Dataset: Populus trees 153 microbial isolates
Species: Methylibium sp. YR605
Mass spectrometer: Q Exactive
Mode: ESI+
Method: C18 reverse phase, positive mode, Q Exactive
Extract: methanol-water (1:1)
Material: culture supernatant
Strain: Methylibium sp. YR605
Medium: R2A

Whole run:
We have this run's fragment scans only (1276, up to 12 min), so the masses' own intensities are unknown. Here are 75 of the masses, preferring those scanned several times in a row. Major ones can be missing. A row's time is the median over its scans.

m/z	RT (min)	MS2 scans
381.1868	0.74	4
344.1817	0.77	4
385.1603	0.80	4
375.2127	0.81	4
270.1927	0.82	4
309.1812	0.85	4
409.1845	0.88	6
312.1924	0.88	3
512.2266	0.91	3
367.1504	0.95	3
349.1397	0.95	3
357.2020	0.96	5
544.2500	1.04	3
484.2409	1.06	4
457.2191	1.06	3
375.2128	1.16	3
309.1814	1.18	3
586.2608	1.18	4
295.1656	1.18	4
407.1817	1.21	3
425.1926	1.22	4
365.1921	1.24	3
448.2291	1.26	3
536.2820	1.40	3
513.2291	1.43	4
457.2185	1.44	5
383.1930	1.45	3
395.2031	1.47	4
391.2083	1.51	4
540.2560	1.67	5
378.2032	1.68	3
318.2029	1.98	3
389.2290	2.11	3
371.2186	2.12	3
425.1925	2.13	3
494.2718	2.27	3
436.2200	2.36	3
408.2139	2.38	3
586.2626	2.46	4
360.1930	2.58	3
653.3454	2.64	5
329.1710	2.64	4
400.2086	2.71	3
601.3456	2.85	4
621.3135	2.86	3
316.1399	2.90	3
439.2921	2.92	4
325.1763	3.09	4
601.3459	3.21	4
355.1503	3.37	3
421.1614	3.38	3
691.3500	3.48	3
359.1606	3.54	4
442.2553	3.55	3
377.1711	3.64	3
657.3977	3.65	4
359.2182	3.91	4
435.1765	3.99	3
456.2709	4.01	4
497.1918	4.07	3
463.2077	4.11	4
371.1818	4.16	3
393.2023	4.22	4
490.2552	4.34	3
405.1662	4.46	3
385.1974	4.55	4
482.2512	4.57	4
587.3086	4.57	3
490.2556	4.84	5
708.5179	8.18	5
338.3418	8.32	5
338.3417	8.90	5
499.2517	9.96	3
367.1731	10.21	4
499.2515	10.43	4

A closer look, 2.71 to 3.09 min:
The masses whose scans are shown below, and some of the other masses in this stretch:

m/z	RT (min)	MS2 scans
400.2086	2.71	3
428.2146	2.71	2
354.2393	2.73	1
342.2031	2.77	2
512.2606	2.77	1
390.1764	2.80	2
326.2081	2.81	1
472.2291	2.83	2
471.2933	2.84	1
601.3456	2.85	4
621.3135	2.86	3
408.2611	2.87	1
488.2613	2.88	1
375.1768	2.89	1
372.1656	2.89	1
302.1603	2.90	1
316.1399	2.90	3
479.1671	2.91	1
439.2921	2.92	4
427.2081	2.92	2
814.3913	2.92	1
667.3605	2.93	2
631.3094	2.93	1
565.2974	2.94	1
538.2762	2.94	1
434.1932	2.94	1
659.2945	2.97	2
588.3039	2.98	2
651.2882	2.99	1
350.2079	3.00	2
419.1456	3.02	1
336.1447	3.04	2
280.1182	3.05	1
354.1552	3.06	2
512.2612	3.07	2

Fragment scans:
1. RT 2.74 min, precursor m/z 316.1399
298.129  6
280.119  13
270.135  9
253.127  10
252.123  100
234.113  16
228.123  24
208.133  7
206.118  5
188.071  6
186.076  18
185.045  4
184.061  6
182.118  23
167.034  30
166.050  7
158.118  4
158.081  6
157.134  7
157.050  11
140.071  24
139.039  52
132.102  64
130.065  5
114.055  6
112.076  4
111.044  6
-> Likely formula C14H21NO7 ([M+H]+, ion C14H22NO7+). Likely class: Carboxylic acids and derivatives.
Peak formulas, by exact mass: 111.044 C6H7O2+; 114.055 C5H8NO2+; 130.065 C9H8N+; 132.102 C6H14NO2+; 139.039 C7H7O3+; 140.071 C7H10NO2+; 157.050 C7H9O4+; 158.081 C7H12NO3+; 166.050 C8H8NO3+; 167.034 C8H7O4+; 182.118 C10H16NO2+; 184.061 C8H10NO4+; 185.045 C8H9O5+; 186.076 C8H12NO4+; 188.071 C11H10NO2+; 206.118 C12H16NO2+; 208.133 C12H18NO2+; 228.123 C11H18NO4+ (loss of C3H4O3); 234.113 C13H16NO3+; 252.123 C13H18NO4+ (loss of CH2O2 + H2O); 280.119 C14H18NO5+ (loss of 2 H2O); 298.129 C14H20NO6+ (loss of H2O)

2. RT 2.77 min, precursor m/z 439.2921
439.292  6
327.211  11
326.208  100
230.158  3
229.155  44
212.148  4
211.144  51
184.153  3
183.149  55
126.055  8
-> Likely formula C22H38N4O5 ([M+H]+, ion C22H39N4O5+). Likely class: Polypeptides.
Ranked candidates for C22H38N4O5 [M+H]+: CC(C)CC(N)C(=O)N1CCCC1C(=O)N1CCCC1C(=O)NC(CC(C)C)C(=O)O: 9%; CCC(C)C(N)C(=O)N1CCCC1C(=O)N1CCCC1C(=O)NC(CC(C)C)C(=O)O (in silico): 7%; CCC(C)C(NC(=O)C1CCCN1C(=O)C1CCCN1C(=O)C(N)CC(C)C)C(=O)O (in silico): 4%; CCC(C)C(N)C(=O)N1CCCC1C(=O)N1CCCC1C(=O)NC(C(=O)O)C(C)CC (in silico): 4%; something else: 76%
Peak formulas, by exact mass: 126.055 C6H8NO2+; 183.149 C10H19N2O+; 211.144 C11H19N2O2+; 229.155 C11H21N2O3+; 326.208 C16H28N3O4+; 439.292 precursor

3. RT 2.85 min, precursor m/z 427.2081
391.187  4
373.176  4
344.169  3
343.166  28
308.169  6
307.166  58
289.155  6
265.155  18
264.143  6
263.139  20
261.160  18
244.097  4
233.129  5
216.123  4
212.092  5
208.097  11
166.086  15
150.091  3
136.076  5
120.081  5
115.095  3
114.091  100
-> Likely formula C20H30N2O8 ([M+H]+, ion C20H31N2O8+).
Peak formulas, by exact mass: 114.091 C6H12NO+; 136.076 C8H10NO+; 166.086 C9H12NO2+; 208.097 C11H14NO3+; 212.092 C10H14NO4+; 233.129 C13H17N2O2+; 261.160 C15H21N2O2+; 263.139 C14H19N2O3+; 265.155 C14H21N2O3+; 289.155 C16H21N2O3+; 307.166 C16H23N2O4+; 343.166 C19H23N2O4+; 391.187 C20H27N2O6+ (loss of 2 H2O)

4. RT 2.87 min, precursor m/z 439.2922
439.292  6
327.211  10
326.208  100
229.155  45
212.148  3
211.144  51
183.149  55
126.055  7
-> Likely formula C22H38N4O5 ([M+H]+, ion C22H39N4O5+). Likely class: Polypeptides.
Ranked candidates for C22H38N4O5 [M+H]+: CC(C)CC(N)C(=O)N1CCCC1C(=O)N1CCCC1C(=O)NC(CC(C)C)C(=O)O: 9%; CCC(C)C(N)C(=O)N1CCCC1C(=O)N1CCCC1C(=O)NC(CC(C)C)C(=O)O (in silico): 7%; CCC(C)C(NC(=O)C1CCCN1C(=O)C1CCCN1C(=O)C(N)CC(C)C)C(=O)O (in silico): 4%; CCC(C)C(N)C(=O)N1CCCC1C(=O)N1CCCC1C(=O)NC(C(=O)O)C(C)CC (in silico): 4%; something else: 76%
Peak formulas, by exact mass: 126.055 C6H8NO2+; 183.149 C10H19N2O+; 211.144 C11H19N2O2+; 229.155 C11H21N2O3+; 326.208 C16H28N3O4+; 439.292 precursor

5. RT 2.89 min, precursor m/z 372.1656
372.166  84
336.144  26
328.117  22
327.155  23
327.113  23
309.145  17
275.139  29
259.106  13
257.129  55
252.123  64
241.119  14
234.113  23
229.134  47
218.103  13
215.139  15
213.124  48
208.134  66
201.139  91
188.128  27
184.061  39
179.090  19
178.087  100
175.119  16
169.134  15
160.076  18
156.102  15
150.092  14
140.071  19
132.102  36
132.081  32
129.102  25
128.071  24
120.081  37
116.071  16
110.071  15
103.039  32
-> Likely formula C17H25NO8 ([M+H]+, ion C17H26NO8+). A better scan would help confirm this.
Peak formulas, by exact mass: 103.039 C4H7O3+; 116.071 C5H10NO2+; 128.071 C6H10NO2+; 132.081 C9H10N+; 132.102 C6H14NO2+; 140.071 C7H10NO2+; 150.092 C9H12NO+; 156.102 C8H14NO2+; 160.076 C10H10NO+; 178.087 C10H12NO2+; 184.061 C8H10NO4+; 188.128 C9H18NO3+; 208.134 C12H18NO2+; 218.103 C9H16NO5+; 234.113 C13H16NO3+; 252.123 C13H18NO4+; 259.106 C11H17NO6+•; 328.117 C15H20O8+•; 336.144 C17H22NO6+ (loss of 2 H2O); 372.166 precursor

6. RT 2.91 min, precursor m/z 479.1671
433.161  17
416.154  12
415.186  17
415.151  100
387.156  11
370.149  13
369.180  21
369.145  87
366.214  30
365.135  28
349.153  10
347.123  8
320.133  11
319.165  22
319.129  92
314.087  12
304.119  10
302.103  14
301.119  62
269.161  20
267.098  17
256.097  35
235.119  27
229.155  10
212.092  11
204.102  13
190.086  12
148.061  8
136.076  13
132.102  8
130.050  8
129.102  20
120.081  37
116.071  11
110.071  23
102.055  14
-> Likely formula C22H26N2O10 ([M+H]+, ion C22H27N2O10+). A better scan would help confirm this.
Peak formulas, by exact mass: 102.055 C4H8NO2+; 116.071 C5H10NO2+; 130.050 C5H8NO3+; 132.102 C6H14NO2+; 136.076 C8H10NO+; 148.061 C5H10NO4+; 190.086 C11H12NO2+; 204.102 C12H14NO2+; 212.092 C10H14NO4+; 229.155 C11H21N2O3+; 256.097 C15H14NO3+; 267.098 C12H15N2O5+; 269.161 C14H23NO4+•; 301.119 C16H17N2O4+; 302.103 C16H16NO5+; 304.119 C16H18NO5+; 314.087 C13H16NO8+; 319.129 C16H19N2O5+; 319.165 C17H23N2O4+; 347.123 C17H19N2O6+; 365.135 C17H21N2O7+; 369.145 C20H21N2O5+; 387.156 C20H23N2O6+ (loss of C2H4O4); 415.151 C21H23N2O7+ (loss of CH2O2 + H2O); 433.161 C21H25N2O8+ (loss of CH2O2)

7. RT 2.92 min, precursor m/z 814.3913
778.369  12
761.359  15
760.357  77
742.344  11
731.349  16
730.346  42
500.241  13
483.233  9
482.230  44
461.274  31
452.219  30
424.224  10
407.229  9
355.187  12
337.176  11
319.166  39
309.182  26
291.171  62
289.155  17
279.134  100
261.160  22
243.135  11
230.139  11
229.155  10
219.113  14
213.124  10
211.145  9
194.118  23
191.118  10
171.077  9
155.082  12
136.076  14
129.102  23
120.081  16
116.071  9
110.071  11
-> Precursor loses 2 H2O to 778.369. By mass alone: 171.077 C7H11N2O3+, 155.082 C7H11N2O2+, 136.076 C8H10NO+, 116.071 C5H10NO2+, 110.071 C5H8N3+.

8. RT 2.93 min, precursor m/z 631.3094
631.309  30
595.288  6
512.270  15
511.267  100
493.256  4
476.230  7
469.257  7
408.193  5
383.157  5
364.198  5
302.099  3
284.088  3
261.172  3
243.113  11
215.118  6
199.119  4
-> Ion formula probably C30H43N6O9+.
Peak formulas, by exact mass: 215.118 C13H15N2O+; 243.113 C14H15N2O2+; 383.157 C16H23N4O7+; 408.193 C23H26N3O4+; 469.257 C24H33N6O4+; 595.288 C30H39N6O7+ (loss of 2 H2O); 631.309 precursor

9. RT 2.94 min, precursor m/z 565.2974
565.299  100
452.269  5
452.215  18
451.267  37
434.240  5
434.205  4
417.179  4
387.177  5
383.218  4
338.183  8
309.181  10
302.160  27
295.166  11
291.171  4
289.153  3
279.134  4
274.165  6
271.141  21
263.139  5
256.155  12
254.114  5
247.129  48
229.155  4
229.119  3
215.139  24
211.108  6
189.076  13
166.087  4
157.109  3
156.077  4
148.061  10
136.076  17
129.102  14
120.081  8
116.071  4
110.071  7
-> Likely formula C26H40N6O8 ([M+H]+, ion C26H41N6O8+).
Peak formulas, by exact mass: 110.071 C5H8N3+; 116.071 C5H10NO2+; 136.076 C8H10NO+; 148.061 C5H10NO4+; 156.077 C6H10N3O2+; 157.109 C6H13N4O+; 166.087 C9H12NO2+; 189.076 C8H13O5+; 211.108 C10H15N2O3+; 215.139 C10H19N2O3+; 229.119 C10H17N2O4+; 229.155 C11H21N2O3+; 247.129 C10H19N2O5+; 254.114 C11H16N3O4+; 256.155 C13H22NO4+; 263.139 C14H19N2O3+; 271.141 C11H19N4O4+; 274.165 C13H24NO5+; 279.134 C14H19N2O4+; 291.171 C16H23N2O3+; 295.166 C15H23N2O4+; 338.183 C15H24N5O4+; 434.240 C21H32N5O5+; 451.267 C21H35N6O5+; 452.215 C20H30N5O7+; 565.299 precursor

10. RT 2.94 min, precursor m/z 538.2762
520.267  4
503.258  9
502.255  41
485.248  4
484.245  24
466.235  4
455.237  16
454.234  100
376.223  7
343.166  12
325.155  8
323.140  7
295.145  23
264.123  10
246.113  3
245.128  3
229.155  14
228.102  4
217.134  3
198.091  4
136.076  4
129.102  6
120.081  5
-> Precursor loses 2 H2O to 502.255, 3 H2O to 484.245. Ranked ion formulas (unconfirmed): C26H40N3O9+, score 0.68. If right, neutral C26H39N3O9, [M+H]+. Under C26H40N3O9+: peaks explained: 502.255 C26H36N3O7+, 484.245 C26H34N3O6+, 454.234 C25H32N3O5+, 376.223 C20H30N3O4+, 343.166 C19H23N2O4+, 295.145 C18H19N2O2+, 264.123 C14H18NO4+, 229.155 C11H21N2O3+, 198.091 C13H12NO+, 136.076 C8H10NO+.

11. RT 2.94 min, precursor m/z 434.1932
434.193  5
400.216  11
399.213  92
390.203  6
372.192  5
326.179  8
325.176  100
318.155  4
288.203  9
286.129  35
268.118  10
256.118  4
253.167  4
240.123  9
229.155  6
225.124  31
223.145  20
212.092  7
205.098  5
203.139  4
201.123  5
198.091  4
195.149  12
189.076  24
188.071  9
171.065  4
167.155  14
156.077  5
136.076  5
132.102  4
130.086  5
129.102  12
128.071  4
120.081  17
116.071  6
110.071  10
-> Ion formula probably C21H28N3O7+. A better scan would help confirm this.
Peak formulas, by exact mass: 110.071 C5H8N3+; 116.071 C5H10NO2+; 128.071 C6H10NO2+; 130.086 C6H12NO2+; 132.102 C6H14NO2+; 136.076 C8H10NO+; 156.077 C6H10N3O2+; 167.155 C10H19N2+; 171.065 C8H11O4+; 188.071 C11H10NO2+; 189.076 C8H13O5+; 195.149 C11H19N2O+; 198.091 C13H12NO+; 201.123 C9H17N2O3+; 203.139 C9H19N2O3+; 205.098 C11H13N2O2+; 212.092 C10H14NO4+; 223.145 C12H19N2O2+; 225.124 C11H17N2O3+; 229.155 C11H21N2O3+; 240.123 C12H18NO4+; 256.118 C12H18NO5+; 268.118 C13H18NO5+; 286.129 C13H20NO6+; 318.155 C14H24NO7+; 325.176 C16H25N2O5+; 372.192 C20H26N3O4+ (loss of CH2O3); 390.203 C20H28N3O5+ (loss of CO2); 434.193 precursor

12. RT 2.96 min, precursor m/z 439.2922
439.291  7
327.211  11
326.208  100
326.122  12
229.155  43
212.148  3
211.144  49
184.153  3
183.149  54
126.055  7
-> Likely formula C22H38N4O5 ([M+H]+, ion C22H39N4O5+). Likely class: Polypeptides.
Ranked candidates for C22H38N4O5 [M+H]+: CC(C)CC(N)C(=O)N1CCCC1C(=O)N1CCCC1C(=O)NC(CC(C)C)C(=O)O: 9%; CCC(C)C(N)C(=O)N1CCCC1C(=O)N1CCCC1C(=O)NC(CC(C)C)C(=O)O (in silico): 7%; CCC(C)C(NC(=O)C1CCCN1C(=O)C1CCCN1C(=O)C(N)CC(C)C)C(=O)O (in silico): 4%; CCC(C)C(N)C(=O)N1CCCC1C(=O)N1CCCC1C(=O)NC(C(=O)O)C(C)CC (in silico): 4%; something else: 76%
Peak formulas, by exact mass: 126.055 C6H8NO2+; 183.149 C10H19N2O+; 211.144 C11H19N2O2+; 229.155 C11H21N2O3+; 326.208 C16H28N3O4+; 439.291 precursor

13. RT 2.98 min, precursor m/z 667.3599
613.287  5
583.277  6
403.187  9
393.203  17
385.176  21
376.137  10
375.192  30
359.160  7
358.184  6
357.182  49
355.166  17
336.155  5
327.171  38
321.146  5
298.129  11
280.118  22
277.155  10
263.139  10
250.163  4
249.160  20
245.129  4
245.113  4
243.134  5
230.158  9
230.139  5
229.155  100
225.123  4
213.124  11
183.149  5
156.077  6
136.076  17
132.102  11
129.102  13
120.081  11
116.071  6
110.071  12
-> By mass alone: 156.077 C6H10N3O2+, 136.076 C8H10NO+, 132.102 C6H14NO2+, 116.071 C5H10NO2+, 110.071 C5H8N3+. Possible markers: 136.076 (tyrosine immonium).

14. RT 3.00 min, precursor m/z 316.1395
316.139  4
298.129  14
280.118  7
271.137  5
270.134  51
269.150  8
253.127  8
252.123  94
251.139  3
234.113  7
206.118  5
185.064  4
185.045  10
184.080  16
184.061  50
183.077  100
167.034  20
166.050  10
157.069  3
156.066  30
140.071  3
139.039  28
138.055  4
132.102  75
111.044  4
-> Likely formula C14H21NO7 ([M+H]+, ion C14H22NO7+). Likely class: Carboxylic acids and derivatives.
Peak formulas, by exact mass: 132.102 C6H14NO2+; 138.055 C7H8NO2+; 139.039 C7H7O3+; 156.066 C7H10NO3+; 166.050 C8H8NO3+; 167.034 C8H7O4+; 184.061 C8H10NO4+; 185.045 C8H9O5+; 206.118 C12H16NO2+; 234.113 C13H16NO3+; 252.123 C13H18NO4+ (loss of CH2O2 + H2O); 270.134 C13H20NO5+ (loss of CH2O2); 280.118 C14H18NO5+ (loss of 2 H2O); 298.129 C14H20NO6+ (loss of H2O); 316.139 precursor

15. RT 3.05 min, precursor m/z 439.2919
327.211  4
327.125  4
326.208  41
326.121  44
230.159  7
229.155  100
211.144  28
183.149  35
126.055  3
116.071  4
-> Likely formula C22H38N4O5 ([M+H]+, ion C22H39N4O5+).
Ranked candidates for C22H38N4O5 [M+H]+: CC(C)CC(N)C(=O)N1CCCC1C(=O)N1CCCC1C(=O)NC(CC(C)C)C(=O)O: 9%; CCC(C)C(N)C(=O)N1CCCC1C(=O)N1CCCC1C(=O)NC(CC(C)C)C(=O)O (in silico): 7%; CCC(C)C(NC(=O)C1CCCN1C(=O)C1CCCN1C(=O)C(N)CC(C)C)C(=O)O (in silico): 4%; CCC(C)C(N)C(=O)N1CCCC1C(=O)N1CCCC1C(=O)NC(C(=O)O)C(C)CC (in silico): 4%; something else: 76%
Peak formulas, by exact mass: 183.149 C10H19N2O+; 211.144 C11H19N2O2+; 229.155 C11H21N2O3+; 326.208 C16H28N3O4+

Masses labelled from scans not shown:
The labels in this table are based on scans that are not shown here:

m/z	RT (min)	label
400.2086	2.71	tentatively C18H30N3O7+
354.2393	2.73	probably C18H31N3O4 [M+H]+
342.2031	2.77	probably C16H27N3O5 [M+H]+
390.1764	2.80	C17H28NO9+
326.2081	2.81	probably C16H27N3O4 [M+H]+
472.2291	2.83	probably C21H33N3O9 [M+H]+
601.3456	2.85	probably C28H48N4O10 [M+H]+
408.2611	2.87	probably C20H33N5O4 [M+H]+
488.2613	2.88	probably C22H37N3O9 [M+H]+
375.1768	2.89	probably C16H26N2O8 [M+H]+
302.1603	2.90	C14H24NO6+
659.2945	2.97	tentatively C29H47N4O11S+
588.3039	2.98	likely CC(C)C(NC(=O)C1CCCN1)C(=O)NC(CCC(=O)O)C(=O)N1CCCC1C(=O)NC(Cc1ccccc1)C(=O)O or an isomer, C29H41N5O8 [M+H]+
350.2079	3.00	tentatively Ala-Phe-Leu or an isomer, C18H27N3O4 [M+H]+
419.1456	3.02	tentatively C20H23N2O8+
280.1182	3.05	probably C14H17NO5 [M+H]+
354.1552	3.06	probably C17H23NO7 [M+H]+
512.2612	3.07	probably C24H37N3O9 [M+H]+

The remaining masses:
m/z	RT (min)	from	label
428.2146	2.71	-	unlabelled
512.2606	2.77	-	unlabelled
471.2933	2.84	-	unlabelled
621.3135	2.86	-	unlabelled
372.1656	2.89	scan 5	probably C17H25NO8 [M+H]+
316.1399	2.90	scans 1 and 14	probably C14H21NO7 [M+H]+
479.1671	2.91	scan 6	probably C22H26N2O10 [M+H]+
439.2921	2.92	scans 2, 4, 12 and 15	probably C22H38N4O5 [M+H]+
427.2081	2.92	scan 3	probably C20H30N2O8 [M+H]+
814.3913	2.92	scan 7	unlabelled
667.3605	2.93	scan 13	unlabelled
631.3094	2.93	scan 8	tentatively C30H43N6O9+
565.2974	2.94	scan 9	probably C26H40N6O8 [M+H]+
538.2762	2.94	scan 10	unlabelled
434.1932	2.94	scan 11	tentatively C21H28N3O7+
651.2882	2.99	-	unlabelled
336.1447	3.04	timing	probably [M+H-H2O]+ of the molecule that gives 354.1552 (C17H23NO7)

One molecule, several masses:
- At 3.06 min, 2 masses probably come from one molecule, C17H23NO7: 354.1552 [M+H]+ and 336.1447 [M+H-H2O]+.